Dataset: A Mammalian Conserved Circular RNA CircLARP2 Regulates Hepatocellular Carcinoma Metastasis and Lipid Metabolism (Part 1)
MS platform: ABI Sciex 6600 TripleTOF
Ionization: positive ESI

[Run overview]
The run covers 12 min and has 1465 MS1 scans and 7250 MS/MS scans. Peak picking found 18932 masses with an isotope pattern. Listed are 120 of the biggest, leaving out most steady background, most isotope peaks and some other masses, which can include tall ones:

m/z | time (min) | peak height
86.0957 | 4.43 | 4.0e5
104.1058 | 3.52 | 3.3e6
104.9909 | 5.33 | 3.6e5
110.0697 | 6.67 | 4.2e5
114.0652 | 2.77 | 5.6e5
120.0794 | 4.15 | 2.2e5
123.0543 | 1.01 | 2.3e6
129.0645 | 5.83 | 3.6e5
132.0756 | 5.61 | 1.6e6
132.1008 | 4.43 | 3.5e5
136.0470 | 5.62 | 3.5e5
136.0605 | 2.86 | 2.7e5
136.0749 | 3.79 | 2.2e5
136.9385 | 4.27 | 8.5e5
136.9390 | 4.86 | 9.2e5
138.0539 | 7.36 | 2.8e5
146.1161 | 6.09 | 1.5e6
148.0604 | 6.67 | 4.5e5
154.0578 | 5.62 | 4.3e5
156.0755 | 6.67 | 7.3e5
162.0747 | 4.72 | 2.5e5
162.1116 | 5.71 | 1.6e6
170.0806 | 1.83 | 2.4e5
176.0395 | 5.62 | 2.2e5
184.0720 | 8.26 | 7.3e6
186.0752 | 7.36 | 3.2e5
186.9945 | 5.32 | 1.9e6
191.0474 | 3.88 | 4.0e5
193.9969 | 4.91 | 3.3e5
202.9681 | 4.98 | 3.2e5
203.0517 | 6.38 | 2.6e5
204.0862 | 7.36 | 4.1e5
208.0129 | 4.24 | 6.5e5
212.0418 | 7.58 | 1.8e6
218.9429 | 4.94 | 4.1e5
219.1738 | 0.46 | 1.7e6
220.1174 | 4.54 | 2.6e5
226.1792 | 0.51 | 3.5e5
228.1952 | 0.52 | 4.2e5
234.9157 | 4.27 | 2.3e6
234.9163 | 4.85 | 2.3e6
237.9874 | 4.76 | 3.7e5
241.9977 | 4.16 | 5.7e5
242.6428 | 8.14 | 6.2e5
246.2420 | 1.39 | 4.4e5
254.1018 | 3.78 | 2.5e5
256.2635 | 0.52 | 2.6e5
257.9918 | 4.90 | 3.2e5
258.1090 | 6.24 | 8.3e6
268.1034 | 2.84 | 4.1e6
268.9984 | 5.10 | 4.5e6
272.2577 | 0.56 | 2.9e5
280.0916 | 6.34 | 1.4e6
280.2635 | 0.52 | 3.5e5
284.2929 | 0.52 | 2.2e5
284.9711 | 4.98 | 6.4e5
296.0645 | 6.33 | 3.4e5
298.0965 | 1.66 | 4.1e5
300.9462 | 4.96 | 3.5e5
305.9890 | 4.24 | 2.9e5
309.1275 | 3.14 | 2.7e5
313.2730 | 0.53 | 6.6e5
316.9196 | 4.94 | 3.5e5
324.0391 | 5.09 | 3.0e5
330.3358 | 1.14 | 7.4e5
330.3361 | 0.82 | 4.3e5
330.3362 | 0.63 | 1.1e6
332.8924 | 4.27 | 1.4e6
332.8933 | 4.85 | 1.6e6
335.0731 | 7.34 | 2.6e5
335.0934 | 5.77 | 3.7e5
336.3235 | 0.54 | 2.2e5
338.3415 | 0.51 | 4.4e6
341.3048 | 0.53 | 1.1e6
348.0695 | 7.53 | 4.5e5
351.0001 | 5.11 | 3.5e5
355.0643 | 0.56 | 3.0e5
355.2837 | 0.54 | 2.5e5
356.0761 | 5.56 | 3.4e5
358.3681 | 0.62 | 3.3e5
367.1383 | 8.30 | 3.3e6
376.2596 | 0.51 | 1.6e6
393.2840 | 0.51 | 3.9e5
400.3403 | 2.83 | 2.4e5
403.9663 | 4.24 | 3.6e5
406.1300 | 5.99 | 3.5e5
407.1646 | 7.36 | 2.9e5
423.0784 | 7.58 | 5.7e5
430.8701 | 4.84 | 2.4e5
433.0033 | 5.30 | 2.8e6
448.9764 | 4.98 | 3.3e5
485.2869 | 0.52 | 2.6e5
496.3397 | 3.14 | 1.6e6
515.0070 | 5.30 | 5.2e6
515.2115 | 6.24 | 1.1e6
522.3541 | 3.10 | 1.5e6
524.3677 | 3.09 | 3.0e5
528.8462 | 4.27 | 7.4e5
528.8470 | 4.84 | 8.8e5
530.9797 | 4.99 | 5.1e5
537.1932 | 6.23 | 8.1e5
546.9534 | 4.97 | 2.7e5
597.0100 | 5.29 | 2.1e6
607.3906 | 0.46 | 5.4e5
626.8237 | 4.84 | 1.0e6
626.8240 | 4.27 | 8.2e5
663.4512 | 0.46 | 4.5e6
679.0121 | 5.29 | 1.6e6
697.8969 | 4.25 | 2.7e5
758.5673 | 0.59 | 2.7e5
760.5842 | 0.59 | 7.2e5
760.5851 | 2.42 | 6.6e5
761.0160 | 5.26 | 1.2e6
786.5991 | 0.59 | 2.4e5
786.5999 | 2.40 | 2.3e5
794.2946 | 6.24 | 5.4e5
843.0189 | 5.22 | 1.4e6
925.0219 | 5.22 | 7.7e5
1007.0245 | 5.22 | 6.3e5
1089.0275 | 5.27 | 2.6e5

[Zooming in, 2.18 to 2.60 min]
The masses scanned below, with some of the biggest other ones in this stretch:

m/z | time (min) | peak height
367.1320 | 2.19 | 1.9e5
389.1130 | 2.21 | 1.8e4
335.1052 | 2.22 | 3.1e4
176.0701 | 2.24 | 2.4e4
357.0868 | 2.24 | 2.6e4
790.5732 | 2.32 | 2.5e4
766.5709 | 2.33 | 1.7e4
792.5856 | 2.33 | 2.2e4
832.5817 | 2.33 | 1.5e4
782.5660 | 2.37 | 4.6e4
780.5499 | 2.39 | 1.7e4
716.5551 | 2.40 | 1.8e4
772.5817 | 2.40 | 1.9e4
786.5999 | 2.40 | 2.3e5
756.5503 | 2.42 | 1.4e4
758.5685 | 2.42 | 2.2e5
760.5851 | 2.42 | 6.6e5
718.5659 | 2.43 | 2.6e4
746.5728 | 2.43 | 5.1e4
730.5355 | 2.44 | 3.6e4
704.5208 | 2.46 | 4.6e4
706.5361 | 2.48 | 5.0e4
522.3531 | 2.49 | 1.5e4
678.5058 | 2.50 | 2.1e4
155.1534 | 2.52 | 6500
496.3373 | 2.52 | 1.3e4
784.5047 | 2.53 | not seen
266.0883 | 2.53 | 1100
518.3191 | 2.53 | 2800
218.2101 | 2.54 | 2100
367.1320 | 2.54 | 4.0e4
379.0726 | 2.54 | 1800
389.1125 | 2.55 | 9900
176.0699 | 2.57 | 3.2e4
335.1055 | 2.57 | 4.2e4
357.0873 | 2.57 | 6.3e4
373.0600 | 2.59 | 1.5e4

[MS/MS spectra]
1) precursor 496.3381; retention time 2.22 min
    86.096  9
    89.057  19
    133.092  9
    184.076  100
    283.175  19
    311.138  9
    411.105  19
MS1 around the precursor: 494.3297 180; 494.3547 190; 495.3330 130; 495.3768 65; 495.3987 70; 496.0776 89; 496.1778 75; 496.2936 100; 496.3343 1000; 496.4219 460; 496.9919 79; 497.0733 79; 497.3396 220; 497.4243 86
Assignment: Composition C24H51NO7P+; not identified further. (p = 1.00). Class: Glycerophospholipids.
Fragment ions: 86.096 C5H12N+; 184.076 C12H10NO+

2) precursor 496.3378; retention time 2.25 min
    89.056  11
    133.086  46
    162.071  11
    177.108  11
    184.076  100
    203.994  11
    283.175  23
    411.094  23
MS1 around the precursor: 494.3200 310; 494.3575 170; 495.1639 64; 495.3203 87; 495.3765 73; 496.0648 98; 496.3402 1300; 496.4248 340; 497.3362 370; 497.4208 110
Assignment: Composition C24H51NO7P+; not identified further. (p = 1.00). Class: Glycerophospholipids.
Fragment ions: 184.076 C12H10NO+

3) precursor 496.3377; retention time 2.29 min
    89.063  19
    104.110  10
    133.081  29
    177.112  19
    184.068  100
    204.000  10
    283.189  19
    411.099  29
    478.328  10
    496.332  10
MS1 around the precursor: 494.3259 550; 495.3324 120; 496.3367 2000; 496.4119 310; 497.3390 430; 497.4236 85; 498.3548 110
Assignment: Composition C24H51NO7P+; not identified further. This scan alone may not settle the call. Much of the strong signal is not assigned to this ion.

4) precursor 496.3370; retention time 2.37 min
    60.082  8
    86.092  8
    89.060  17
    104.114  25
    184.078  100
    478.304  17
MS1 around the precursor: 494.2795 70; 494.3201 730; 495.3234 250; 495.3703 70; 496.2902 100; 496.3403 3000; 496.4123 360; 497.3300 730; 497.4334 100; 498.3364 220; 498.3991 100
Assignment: Composition C24H51NO7P+; not identified further. Possibly formed in the source. Much of the strong signal is not assigned to this ion.

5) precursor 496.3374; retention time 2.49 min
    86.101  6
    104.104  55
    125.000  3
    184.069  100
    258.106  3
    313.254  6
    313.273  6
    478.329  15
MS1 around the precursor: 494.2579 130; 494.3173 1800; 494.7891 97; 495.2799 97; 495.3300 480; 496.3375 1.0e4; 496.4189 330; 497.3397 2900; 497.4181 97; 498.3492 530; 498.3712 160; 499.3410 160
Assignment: Composition C24H51NO7P+; not identified further. This scan alone may not settle the call. Much of the strong signal is not assigned to this ion.

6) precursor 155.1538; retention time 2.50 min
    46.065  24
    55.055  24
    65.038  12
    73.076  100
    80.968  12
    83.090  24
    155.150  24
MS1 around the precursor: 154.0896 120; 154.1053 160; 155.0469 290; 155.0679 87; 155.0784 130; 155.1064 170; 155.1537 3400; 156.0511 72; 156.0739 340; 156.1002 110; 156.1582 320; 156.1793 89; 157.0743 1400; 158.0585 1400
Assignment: Ion C9H19N2+, likely [M+H]+ of C9H18N2; structure open. (p = 0.98). Class: Organonitrogen compounds.
Fragment ions: 46.065 C2H8N+; 55.055 C4H7+; 65.038 C5H5+; 73.076 C3H9N2+
Possible structures for C9H18N2 [M+H]+ (probability): 0.46 N'-cyclohexyl-N,N-dimethylmethanimidamide, CN(C)C=NC1CCCCC1; 0.54 something else

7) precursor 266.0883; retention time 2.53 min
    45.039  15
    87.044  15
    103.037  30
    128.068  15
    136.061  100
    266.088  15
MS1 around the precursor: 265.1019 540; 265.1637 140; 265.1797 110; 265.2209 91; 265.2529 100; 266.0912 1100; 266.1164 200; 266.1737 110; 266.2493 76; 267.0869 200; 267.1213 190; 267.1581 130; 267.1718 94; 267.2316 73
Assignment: Fragments with one fitting formula: 103.037 C4H7O3+, 87.044 C4H7O2+.

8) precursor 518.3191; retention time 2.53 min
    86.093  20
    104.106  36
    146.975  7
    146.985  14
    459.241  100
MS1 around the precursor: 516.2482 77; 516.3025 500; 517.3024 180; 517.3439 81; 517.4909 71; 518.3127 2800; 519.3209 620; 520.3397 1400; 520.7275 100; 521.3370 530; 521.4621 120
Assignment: Best ion formula, uncertain: C24H50NNaO7P+. This scan alone may not settle the call. Much of the strong signal is not assigned to this ion.

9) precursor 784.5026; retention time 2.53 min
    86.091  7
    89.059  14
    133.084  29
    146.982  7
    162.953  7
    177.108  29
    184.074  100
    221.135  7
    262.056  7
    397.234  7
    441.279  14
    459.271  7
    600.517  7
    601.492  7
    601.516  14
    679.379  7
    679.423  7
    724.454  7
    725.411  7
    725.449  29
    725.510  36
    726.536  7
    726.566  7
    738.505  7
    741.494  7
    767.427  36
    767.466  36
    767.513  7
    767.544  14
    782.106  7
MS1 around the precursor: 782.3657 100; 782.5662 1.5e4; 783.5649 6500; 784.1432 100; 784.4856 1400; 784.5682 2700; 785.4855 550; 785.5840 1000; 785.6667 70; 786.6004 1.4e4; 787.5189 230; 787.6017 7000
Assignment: Best ion formula, uncertain: C42H75NO10P+. This scan alone may not settle the call. (p = 0.61).
Fragment ions: 441.279 C24H42O5P+; 600.517 C35H70NO6+; 601.492 C35H70O5P+; 601.516 C39H69O4+; 724.454 C39H67NO9P+; 725.510 C41H74O8P+; 738.505 C41H73NO8P+

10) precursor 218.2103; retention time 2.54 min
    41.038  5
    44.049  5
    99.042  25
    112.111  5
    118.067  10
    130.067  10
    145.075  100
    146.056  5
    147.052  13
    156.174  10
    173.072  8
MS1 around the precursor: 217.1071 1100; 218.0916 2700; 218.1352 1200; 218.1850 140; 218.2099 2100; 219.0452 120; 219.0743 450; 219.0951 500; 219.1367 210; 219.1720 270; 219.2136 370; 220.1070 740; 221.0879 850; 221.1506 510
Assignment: Fragments with one fitting formula: 156.174 C10H22N+, 44.049 C2H6N+. The spectrum may be mixed.

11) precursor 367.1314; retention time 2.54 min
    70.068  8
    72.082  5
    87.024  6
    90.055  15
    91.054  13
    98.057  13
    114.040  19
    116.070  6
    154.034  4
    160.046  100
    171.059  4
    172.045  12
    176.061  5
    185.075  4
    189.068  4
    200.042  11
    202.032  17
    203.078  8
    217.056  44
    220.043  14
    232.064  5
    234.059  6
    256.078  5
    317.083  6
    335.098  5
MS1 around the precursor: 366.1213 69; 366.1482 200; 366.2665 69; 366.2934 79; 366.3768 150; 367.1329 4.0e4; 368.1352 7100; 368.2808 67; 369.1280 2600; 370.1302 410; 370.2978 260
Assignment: Ion C17H23N2O5S+, likely [M+H]+ of C17H22N2O5S; structure open.

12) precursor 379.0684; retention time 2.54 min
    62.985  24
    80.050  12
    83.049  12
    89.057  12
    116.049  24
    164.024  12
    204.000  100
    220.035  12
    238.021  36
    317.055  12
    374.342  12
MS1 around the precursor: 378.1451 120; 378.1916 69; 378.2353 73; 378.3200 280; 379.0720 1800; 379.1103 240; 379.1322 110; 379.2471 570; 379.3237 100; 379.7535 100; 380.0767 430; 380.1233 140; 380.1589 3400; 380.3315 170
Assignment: Fragments with one fitting formula: 116.049 C8H6N+, 80.050 C5H6N+.

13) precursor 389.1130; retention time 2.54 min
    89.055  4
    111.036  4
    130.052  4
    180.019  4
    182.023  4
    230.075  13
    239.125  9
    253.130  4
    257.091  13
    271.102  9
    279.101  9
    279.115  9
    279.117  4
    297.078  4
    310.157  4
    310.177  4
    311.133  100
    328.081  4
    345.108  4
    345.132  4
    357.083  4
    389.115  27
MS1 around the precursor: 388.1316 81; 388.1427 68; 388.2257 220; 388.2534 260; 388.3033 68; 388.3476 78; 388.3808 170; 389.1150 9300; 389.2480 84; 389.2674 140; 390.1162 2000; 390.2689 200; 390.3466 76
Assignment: Elutes with scan 11, and the two masses fit one molecule, C17H22N2O5S, as [M+H]+ there and [M+Na]+ here. The ion is then C17H22N2NaO5S+.

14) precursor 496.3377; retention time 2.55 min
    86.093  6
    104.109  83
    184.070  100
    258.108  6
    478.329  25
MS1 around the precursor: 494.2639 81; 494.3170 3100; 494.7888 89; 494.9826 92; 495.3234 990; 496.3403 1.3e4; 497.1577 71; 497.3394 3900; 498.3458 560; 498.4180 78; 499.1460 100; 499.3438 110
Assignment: Composition C24H51NO7P+; not identified further. This scan alone may not settle the call.

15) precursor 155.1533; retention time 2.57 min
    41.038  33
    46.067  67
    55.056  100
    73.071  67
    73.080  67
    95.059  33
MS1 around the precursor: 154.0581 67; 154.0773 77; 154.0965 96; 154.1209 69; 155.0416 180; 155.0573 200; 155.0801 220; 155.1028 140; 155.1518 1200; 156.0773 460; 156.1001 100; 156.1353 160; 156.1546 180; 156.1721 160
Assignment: Composition C9H19N2+; not identified further. This scan alone may not settle the call. Much of the strong signal is not assigned to this ion.

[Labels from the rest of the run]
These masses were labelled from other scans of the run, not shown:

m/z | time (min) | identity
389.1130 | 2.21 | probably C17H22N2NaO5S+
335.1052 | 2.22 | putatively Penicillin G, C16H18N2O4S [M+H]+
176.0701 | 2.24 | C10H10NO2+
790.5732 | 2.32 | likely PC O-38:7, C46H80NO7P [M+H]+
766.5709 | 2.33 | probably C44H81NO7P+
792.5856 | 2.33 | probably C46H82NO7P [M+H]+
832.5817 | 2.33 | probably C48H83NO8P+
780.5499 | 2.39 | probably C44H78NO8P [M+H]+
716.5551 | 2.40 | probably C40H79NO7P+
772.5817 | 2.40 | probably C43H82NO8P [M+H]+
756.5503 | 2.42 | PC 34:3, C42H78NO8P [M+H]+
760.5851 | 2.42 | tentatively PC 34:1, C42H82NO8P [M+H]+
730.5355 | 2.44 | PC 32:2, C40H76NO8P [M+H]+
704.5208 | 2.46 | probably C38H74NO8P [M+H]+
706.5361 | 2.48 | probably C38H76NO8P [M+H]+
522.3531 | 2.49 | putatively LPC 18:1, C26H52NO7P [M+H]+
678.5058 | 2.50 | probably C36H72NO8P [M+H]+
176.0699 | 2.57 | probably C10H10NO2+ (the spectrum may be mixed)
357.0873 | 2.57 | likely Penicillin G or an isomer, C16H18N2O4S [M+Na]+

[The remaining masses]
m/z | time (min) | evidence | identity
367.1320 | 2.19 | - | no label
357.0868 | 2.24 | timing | probably [M+Na]+ of the molecule that gives 335.1052 (putatively Penicillin G)
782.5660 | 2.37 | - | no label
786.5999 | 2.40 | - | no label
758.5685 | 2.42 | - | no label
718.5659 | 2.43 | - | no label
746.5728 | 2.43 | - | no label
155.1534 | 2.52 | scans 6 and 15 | probably C9H18N2 [M+H]+
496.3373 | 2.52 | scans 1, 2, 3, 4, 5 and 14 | C24H51NO7P+
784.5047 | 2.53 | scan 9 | tentatively C42H75NO10P+ (not in the survey scan, so doubtful)
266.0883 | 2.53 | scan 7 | no label
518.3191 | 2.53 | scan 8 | tentatively C24H50NNaO7P+ (the spectrum may be mixed)
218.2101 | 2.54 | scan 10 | no label
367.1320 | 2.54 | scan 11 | probably C17H22N2O5S [M+H]+
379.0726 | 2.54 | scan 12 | no label
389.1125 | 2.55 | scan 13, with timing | probably [M+Na]+ of the molecule that gives 367.1320 (C17H22N2O5S)
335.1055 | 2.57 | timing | probably [M+H]+ of the molecule that gives 357.0873 (likely Penicillin G or an isomer)
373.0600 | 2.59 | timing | probably [M+K]+ of the molecule that gives 357.0873 (likely Penicillin G or an isomer)

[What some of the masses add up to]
- At 2.22 min, 2 masses probably come from one molecule, putatively Penicillin G (C16H18N2O4S): 335.1052 [M+H]+ and 357.0868 [M+Na]+.
- At 2.54 min, 2 masses probably come from one molecule, C17H22N2O5S: 367.1320 [M+H]+ and 389.1125 [M+Na]+.
- At 2.57 min, 3 masses probably come from one molecule, likely Penicillin G or an isomer (C16H18N2O4S): 357.0873 [M+Na]+, 335.1055 [M+H]+ and 373.0600 [M+K]+.